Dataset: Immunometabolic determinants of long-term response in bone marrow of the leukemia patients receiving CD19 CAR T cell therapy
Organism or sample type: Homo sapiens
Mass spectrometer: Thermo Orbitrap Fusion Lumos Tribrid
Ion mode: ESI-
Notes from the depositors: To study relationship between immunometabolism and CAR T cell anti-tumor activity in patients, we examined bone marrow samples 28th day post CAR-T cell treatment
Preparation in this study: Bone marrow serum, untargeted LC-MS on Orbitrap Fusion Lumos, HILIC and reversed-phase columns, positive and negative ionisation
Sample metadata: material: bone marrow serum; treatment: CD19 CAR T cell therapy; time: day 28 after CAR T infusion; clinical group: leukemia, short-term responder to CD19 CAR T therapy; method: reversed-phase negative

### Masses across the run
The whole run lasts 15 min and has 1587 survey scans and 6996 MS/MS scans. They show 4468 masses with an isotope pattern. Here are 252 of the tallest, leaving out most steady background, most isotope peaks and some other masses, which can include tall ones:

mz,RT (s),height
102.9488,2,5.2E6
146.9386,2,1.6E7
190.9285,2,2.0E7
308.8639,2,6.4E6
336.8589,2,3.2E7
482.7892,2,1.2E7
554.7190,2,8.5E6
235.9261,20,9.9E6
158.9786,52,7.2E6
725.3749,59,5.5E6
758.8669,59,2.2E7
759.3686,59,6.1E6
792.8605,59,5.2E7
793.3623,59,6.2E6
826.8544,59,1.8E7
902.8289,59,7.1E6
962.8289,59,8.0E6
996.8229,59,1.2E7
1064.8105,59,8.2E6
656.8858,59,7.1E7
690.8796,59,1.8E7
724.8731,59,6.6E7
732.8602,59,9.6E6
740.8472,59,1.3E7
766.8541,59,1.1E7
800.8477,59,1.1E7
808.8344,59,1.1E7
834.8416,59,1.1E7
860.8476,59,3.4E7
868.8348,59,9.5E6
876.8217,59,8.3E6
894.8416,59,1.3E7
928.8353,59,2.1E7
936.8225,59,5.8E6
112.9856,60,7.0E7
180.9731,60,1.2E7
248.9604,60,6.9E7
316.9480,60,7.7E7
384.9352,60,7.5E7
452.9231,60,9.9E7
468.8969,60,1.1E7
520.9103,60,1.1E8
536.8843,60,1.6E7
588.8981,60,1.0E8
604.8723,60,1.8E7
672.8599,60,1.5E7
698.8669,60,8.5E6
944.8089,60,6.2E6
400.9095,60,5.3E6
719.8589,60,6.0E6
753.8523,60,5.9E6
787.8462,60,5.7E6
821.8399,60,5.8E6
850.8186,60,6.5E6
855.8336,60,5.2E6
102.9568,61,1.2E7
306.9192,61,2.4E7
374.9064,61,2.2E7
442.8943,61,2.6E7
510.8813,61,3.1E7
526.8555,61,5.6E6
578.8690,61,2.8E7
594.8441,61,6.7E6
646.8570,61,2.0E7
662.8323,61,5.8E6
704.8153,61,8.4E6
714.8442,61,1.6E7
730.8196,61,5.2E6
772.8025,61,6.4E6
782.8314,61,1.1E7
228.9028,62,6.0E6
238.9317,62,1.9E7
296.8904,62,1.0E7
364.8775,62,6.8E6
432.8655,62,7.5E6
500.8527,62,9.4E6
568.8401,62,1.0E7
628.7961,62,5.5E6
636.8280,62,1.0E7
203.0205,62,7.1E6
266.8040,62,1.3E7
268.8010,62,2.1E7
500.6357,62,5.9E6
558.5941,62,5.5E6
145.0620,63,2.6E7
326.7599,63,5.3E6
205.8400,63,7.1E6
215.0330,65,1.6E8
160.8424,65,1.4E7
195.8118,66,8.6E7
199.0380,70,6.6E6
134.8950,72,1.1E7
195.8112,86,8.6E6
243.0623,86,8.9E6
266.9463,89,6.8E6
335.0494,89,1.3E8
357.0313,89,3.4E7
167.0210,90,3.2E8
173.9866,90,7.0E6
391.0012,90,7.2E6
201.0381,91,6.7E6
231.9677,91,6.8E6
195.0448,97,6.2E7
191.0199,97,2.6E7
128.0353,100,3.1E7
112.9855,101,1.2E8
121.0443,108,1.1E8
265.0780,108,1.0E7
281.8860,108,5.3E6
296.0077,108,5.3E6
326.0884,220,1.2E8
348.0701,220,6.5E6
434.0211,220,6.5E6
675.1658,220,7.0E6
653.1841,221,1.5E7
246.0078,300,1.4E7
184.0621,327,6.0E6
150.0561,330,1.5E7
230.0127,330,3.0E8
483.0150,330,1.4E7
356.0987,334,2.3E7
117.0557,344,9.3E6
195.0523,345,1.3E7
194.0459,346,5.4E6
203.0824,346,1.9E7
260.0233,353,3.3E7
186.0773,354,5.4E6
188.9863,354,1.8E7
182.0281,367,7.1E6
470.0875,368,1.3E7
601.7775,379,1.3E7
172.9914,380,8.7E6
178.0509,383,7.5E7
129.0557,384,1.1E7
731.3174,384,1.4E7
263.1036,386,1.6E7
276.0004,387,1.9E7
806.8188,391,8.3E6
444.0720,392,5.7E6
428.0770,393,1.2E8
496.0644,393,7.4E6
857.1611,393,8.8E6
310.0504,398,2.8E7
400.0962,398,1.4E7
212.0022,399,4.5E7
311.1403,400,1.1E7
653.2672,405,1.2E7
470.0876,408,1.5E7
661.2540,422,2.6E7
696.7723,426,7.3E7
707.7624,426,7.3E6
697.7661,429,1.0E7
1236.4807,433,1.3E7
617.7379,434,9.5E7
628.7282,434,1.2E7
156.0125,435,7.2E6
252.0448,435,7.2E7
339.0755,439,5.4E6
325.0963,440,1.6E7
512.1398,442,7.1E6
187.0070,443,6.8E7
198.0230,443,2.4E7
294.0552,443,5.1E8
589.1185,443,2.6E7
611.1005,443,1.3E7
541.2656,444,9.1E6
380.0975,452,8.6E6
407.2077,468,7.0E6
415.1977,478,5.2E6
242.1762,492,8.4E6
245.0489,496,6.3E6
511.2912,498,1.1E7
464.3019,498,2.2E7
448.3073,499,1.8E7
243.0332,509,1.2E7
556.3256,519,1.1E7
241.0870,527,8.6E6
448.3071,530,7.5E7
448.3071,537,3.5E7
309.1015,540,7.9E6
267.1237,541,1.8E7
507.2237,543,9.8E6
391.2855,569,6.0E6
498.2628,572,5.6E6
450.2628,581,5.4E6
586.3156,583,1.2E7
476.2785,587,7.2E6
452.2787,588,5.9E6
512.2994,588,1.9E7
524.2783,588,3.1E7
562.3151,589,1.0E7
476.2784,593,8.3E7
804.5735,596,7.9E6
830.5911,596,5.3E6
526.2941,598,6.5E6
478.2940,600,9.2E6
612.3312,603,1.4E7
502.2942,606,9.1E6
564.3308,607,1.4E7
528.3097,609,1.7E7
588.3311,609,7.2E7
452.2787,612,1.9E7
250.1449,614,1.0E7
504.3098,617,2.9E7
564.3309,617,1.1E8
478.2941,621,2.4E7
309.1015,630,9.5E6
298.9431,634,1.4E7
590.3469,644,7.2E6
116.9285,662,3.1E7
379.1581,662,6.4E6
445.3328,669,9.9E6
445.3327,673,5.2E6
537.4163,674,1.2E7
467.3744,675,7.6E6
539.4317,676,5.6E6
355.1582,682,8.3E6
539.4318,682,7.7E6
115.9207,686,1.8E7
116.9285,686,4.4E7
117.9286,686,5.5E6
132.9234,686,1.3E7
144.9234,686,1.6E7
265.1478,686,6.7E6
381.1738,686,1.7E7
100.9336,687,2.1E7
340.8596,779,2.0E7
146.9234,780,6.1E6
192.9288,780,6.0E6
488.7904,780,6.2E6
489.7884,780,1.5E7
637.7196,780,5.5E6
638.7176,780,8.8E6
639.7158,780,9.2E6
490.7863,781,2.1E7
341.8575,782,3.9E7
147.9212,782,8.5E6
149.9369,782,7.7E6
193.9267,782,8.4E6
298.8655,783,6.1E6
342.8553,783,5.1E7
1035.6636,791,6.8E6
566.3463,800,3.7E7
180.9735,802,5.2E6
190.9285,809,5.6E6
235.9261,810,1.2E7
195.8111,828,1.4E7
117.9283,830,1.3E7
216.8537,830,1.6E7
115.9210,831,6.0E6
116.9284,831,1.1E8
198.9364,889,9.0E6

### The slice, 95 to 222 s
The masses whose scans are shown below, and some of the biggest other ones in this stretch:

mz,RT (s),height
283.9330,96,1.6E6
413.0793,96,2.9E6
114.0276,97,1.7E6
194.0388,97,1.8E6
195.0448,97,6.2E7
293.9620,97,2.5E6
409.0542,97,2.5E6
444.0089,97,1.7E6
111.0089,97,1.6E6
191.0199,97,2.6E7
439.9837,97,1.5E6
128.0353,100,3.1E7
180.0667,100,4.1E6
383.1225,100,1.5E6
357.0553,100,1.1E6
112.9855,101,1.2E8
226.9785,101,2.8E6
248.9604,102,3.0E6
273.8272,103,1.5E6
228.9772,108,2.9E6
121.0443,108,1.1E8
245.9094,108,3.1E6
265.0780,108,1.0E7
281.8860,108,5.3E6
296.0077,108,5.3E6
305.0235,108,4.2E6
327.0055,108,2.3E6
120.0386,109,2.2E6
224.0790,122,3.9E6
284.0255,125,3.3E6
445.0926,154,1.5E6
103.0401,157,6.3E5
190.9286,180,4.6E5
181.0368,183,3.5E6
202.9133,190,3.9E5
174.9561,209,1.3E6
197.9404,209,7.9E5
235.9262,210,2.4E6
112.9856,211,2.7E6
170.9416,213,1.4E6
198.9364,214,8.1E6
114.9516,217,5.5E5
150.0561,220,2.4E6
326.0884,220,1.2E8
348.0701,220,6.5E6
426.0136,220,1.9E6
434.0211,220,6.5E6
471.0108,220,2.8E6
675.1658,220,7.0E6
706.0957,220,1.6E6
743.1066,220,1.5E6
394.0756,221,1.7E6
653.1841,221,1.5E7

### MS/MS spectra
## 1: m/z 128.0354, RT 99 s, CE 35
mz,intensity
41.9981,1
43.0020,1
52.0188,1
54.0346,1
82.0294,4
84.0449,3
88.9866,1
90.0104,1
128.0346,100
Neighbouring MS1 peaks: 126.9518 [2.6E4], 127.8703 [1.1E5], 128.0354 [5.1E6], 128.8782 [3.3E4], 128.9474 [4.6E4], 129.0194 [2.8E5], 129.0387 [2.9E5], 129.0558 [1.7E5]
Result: Peaks explained: 84.0449 C4H6NO-, 82.0294 C4H4NO-, 52.0188 C3H2N-. Composition C5H6NO3-; not identified further. Estimated probability 1.00. Likely class: Carboxylic acids and derivatives.

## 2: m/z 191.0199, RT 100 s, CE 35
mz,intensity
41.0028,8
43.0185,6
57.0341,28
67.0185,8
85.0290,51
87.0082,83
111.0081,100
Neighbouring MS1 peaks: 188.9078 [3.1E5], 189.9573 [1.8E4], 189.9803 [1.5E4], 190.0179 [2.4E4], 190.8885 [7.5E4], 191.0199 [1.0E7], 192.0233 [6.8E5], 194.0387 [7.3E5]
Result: Assigned product ions: 111.0081 C5H3O3-, 87.0082 C3H3O3-, 85.0290 C4H5O2-, 57.0341 C3H5O-. Level 2: Citric acid | C6H8O7 | [M-H]- | O=C(O)CC(O)(CC(=O)O)C(=O)O. Class: Carboxylic acids and derivatives.

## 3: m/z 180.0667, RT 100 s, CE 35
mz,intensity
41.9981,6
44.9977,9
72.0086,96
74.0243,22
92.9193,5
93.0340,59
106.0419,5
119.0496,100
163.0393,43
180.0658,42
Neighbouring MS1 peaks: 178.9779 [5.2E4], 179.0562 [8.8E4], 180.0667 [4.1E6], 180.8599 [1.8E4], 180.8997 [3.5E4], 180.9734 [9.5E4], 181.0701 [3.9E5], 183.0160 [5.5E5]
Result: Neutral losses: H3N (ammonia) to 163.0393. Diagnostic: 74.0243 glycinate. [M-H]-, C9H11NO3, NC(Cc1ccc(O)cc1)C(=O)O, Tyrosine [level 2]. Belongs to Carboxylic acids and derivatives.

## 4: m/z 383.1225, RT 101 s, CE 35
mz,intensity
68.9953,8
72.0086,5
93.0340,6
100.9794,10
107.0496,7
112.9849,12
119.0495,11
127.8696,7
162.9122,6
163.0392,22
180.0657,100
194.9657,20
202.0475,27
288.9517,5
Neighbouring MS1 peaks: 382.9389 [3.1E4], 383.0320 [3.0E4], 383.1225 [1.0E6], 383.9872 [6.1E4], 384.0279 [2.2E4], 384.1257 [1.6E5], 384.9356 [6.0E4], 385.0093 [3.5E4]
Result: Appears at about the same time as scan 3, and together they fit one molecule, C9H11NO3, as [M-H]- there and [2M+Na-2H]- here. Fragments: 202.0475 C9H9NNaO3-, 180.0657 C9H10NO3-. [2M+Na-2H]- of C9H11NO3. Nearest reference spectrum Tyrosine, NC(Cc1ccc(O)cc1)C(=O)O; the fit is partial, so an isomer is as likely. Belongs to Organic acids and derivatives > Carboxylic acids and derivatives.

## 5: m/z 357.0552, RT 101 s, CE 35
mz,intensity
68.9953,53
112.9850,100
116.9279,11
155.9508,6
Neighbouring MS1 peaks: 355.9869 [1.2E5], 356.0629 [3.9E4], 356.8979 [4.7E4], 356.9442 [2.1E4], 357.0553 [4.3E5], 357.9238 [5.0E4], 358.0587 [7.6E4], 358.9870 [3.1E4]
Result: Reads as inorganic or metal-containing ion. Estimated probability 0.80.

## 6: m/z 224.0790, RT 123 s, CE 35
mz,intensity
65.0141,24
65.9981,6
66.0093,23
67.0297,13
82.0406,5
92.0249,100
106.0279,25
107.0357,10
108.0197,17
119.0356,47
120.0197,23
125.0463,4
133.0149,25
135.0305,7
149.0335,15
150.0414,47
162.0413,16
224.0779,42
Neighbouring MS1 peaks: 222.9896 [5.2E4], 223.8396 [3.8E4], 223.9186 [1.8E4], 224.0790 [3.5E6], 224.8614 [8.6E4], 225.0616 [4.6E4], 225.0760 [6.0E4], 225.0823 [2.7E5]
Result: Assigned ions: 150.0414 C5H4N5O-, 119.0356 C5H3N4-, 92.0249 C4H2N3-, 65.0141 C3HN2-. C8H11N5O3, seen as [M-H]-. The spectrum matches Acyclovir, n1c(N)[nH]c(=O)c2ncn(COCCO)c12 (MSI level 2). Belongs to Imidazopyrimidines.

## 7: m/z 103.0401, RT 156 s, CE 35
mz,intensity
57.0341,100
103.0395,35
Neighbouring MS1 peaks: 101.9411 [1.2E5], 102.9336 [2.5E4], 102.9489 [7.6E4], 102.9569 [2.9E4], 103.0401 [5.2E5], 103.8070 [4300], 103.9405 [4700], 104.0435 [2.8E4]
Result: Composition C4H7O3-; not identified further. Estimated probability 1.00.

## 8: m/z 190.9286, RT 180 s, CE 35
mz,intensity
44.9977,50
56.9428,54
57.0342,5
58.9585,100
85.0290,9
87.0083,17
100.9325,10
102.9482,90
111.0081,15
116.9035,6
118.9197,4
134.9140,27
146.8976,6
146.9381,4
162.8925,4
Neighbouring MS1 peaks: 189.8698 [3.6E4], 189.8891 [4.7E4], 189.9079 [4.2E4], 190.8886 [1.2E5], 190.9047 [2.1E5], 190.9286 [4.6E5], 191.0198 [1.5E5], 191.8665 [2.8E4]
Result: Reads as inorganic or metal-containing ion. Estimated probability 0.80. The spectrum may be mixed.

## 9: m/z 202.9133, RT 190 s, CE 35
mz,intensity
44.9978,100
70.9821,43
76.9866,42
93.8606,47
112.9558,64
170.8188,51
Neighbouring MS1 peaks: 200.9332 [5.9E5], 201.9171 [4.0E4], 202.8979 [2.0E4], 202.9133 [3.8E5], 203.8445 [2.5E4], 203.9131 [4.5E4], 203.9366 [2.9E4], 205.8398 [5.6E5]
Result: Reads as inorganic or metal-containing ion. Estimated probability 0.65.

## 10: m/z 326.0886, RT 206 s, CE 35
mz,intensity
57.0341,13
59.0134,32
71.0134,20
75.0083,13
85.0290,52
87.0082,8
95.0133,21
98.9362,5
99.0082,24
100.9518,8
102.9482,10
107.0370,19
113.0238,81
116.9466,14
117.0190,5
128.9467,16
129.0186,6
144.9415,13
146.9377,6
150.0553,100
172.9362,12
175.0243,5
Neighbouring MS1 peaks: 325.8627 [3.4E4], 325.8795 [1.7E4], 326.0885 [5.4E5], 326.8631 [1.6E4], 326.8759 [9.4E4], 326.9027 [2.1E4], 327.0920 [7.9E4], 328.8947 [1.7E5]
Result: Neutral losses: C6H8O6 (an anhydro-hexuronic acid) to 150.0553. Diagnostic: 113.0238 hexuronic-acid or hexose ring fragment, 59.0134 acetate or sugar cross-ring ion. Acetaminophen glucuronide, C14H17NO8, [M-H]-, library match (level 2). SMILES CC(=O)Nc1ccc(OC2OC(C(=O)O)C(O)C(O)C2O)cc1 Isomers are not excluded. Compound class: Organic oxygen compounds / Organooxygen compounds.

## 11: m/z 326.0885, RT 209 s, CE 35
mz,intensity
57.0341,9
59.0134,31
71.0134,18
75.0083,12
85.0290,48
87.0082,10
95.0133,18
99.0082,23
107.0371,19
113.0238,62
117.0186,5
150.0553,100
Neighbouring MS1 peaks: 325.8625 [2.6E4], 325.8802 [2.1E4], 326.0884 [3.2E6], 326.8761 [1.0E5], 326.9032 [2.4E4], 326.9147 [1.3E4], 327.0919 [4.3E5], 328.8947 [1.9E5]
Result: Neutral losses: C6H8O6 (an anhydro-hexuronic acid) to 150.0553. Marker ions: 113.0238 hexuronic-acid or hexose ring fragment, 59.0134 acetate or sugar cross-ring ion. Acetaminophen glucuronide, C14H17NO8, [M-H]-, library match (level 2). SMILES CC(=O)Nc1ccc(OC2OC(C(=O)O)C(O)C(O)C2O)cc1 No standard was run, so an isomer is possible. Belongs to Organic oxygen compounds > Organooxygen compounds.

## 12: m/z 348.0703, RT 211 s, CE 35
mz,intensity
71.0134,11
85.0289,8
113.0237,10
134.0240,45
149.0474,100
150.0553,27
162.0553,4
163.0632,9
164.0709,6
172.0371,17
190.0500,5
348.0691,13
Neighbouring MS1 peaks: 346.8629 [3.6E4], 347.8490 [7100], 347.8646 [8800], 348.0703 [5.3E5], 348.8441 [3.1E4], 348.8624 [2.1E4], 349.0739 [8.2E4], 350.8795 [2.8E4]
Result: Elutes with scan 10, and the two masses fit one molecule, C14H17NO8, as [M-H]- there and [M+Na-2H]- here. Acetaminophen glucuronide, CC(=O)Nc1ccc(OC2OC(C(=O)O)C(O)C(O)C2O)cc1 or a close isomer (C14H17NO8, [M+Na-2H]-). Estimated probability 0.91. Likely class: Organooxygen compounds. This ion alone may not settle the call.

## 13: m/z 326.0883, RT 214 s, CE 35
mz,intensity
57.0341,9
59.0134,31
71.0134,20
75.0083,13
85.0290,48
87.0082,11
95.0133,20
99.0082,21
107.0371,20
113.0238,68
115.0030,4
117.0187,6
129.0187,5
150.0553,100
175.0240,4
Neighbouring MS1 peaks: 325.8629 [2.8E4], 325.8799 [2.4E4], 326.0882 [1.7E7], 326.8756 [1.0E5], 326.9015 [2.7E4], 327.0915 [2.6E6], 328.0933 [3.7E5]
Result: Losses: C6H8O6 (an anhydro-hexuronic acid) to 150.0553. Marker ions: 113.0238 hexuronic-acid or hexose ring fragment. [M-H]-, C14H17NO8, c1cc(OC2OC(C(=O)O)C(O)C(O)C2O)ccc1NC(C)=O, Acetaminophen glucuronide [level 2] Stereochemistry is not determined. (Organic oxygen compounds / Organooxygen compounds)

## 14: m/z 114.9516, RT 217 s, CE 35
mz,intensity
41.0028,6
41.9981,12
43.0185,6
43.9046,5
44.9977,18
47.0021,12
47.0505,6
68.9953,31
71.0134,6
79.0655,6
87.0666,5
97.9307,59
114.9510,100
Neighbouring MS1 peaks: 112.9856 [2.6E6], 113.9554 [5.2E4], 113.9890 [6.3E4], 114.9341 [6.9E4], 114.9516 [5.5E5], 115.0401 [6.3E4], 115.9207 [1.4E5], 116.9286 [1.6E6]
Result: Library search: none. Formula: undetermined.

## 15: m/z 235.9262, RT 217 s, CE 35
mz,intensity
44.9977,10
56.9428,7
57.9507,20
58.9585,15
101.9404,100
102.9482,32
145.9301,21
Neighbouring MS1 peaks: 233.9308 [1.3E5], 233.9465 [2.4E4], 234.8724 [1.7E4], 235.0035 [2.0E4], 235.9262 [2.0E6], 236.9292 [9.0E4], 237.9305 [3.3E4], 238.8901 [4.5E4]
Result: Reads as inorganic or metal-containing ion. Estimated probability 0.80.

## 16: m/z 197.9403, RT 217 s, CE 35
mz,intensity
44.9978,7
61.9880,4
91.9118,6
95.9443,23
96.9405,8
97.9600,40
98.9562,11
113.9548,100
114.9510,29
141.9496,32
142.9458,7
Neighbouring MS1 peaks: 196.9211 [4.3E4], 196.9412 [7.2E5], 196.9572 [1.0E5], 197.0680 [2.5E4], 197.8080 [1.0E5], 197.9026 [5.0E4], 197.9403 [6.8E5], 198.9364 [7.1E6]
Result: Reads as inorganic or metal-containing ion. Estimated probability 0.80.

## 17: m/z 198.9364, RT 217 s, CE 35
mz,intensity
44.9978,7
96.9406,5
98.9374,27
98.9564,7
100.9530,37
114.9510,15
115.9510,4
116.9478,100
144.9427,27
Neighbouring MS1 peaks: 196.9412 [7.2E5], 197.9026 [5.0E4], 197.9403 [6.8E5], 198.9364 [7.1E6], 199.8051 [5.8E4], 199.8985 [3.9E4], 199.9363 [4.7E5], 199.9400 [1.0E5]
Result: Reads as inorganic or metal-containing ion. Estimated probability 0.80.

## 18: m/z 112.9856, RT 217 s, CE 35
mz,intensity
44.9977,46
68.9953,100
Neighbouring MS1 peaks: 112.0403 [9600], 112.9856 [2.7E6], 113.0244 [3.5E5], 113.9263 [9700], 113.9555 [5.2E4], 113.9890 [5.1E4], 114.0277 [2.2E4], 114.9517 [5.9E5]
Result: [M-H]- of C2HF3O2, probably Trifluoroacetic acid, O=C(O)C(F)(F)F. Estimated probability 0.81. Likely class: Carboxylic acids and derivatives.
Chance of each structure for C2HF3O2 [M-H]-: Trifluoroacetic acid, O=C(O)C(F)(F)F 0.81; other 0.19

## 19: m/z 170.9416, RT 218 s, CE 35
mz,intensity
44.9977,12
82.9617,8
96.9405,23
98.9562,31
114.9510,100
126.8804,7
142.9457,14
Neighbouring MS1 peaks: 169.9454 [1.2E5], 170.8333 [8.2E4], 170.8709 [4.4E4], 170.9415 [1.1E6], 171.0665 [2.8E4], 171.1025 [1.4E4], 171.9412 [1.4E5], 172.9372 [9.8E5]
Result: Reads as inorganic or metal-containing ion. Estimated probability 0.80.

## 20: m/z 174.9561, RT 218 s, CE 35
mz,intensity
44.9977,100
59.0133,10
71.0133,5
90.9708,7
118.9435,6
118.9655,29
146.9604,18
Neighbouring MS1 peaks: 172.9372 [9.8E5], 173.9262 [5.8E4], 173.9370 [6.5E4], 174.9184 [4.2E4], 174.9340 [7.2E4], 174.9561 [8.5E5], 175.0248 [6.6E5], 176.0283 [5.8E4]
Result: Reads as inorganic or metal-containing ion. Estimated probability 0.80.

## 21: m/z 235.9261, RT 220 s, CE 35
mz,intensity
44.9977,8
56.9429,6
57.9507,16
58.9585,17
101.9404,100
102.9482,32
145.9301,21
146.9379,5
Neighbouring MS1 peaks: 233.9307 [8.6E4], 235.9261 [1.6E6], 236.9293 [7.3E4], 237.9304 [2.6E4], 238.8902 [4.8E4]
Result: Reads as inorganic or metal-containing ion. Estimated probability 0.80.

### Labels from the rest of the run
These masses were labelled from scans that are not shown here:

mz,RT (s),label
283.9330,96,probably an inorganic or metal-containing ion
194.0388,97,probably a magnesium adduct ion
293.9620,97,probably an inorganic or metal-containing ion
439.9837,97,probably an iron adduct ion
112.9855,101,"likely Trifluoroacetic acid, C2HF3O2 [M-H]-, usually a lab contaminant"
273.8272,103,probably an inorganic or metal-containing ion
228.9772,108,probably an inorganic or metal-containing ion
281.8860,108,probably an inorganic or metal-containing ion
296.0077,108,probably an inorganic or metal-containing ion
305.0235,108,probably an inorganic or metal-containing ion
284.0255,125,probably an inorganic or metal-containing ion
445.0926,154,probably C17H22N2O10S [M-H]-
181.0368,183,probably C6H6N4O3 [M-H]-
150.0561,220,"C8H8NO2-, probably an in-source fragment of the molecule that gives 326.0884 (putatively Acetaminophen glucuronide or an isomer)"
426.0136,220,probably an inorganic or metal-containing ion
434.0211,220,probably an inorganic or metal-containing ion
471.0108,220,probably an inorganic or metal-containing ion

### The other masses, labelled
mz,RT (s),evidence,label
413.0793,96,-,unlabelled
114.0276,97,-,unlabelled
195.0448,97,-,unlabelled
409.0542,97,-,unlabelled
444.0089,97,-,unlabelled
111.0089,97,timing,probably an in-source fragment of the molecule that gives 191.0199 (putatively Citric acid)
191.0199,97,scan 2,"putatively Citric acid, C6H8O7 [M-H]-"
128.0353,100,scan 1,C5H6NO3-
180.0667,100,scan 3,"putatively Tyrosine, C9H11NO3 [M-H]-"
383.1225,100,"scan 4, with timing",probably [2M+Na-2H]- of the molecule that gives 180.0667 (putatively Tyrosine)
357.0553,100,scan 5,probably an inorganic or metal-containing ion
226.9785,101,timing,"probably [2M-H]- of the molecule that gives 112.9855 (likely Trifluoroacetic acid), usually a lab contaminant"
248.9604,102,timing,"probably [2M+Na-2H]- of the molecule that gives 112.9855 (likely Trifluoroacetic acid), usually a lab contaminant"
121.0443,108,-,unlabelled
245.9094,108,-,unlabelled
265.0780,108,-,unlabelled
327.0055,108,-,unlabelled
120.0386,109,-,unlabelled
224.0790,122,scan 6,"putatively Acyclovir, C8H11N5O3 [M-H]-"
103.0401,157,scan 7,C4H7O3-
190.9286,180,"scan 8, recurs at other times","probably an inorganic or metal-containing ion (perhaps background, or a peak's tail)"
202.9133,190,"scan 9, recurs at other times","probably an inorganic or metal-containing ion (perhaps background, or a peak's tail)"
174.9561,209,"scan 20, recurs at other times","probably an inorganic or metal-containing ion (perhaps background, or a peak's tail)"
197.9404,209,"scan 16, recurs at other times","probably an inorganic or metal-containing ion (perhaps background, or a peak's tail)"
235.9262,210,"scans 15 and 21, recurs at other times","probably an inorganic or metal-containing ion (perhaps background, or a peak's tail)"
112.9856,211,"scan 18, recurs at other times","likely Trifluoroacetic acid, C2HF3O2 [M-H]-, usually a lab contaminant (perhaps background, or a peak's tail)"
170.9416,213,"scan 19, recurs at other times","probably an inorganic or metal-containing ion (perhaps background, or a peak's tail)"
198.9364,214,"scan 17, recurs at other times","probably an inorganic or metal-containing ion (perhaps background, or a peak's tail)"
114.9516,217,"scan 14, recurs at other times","unlabelled (perhaps background, or a peak's tail)"
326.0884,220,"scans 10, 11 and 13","putatively Acetaminophen glucuronide or an isomer, C14H17NO8 [M-H]-"
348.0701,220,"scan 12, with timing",probably [M+Na-2H]- of the molecule that gives 326.0884 (putatively Acetaminophen glucuronide or an isomer)
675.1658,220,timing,probably [2M+Na-2H]- of the molecule that gives 326.0884 (putatively Acetaminophen glucuronide or an isomer)
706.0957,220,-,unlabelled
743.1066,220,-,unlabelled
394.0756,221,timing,probably [M-H+HCOONa]- of the molecule that gives 326.0884 (putatively Acetaminophen glucuronide or an isomer)
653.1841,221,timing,probably [2M-H]- of the molecule that gives 326.0884 (putatively Acetaminophen glucuronide or an isomer)

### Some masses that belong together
- At 97 s, 2 masses probably come from one molecule, putatively Citric acid (C6H8O7): 191.0199 [M-H]- and 111.0089 fragment.
- At 100 s, 2 masses probably come from one molecule, putatively Tyrosine (C9H11NO3): 180.0667 [M-H]- and 383.1225 [2M+Na-2H]-.
- At 101 s, 3 masses probably come from one molecule, likely Trifluoroacetic acid (C2HF3O2), usually a lab contaminant: 112.9855 [M-H]-, 226.9785 [2M-H]- and 248.9604 [2M+Na-2H]-.
- At 220 s, 6 masses probably come from one molecule, putatively Acetaminophen glucuronide or an isomer (C14H17NO8): 326.0884 [M-H]-, 348.0701 [M+Na-2H]-, 394.0756 [M-H+HCOONa]-, 653.1841 [2M-H]-, 675.1658 [2M+Na-2H]- and 150.0561 fragment.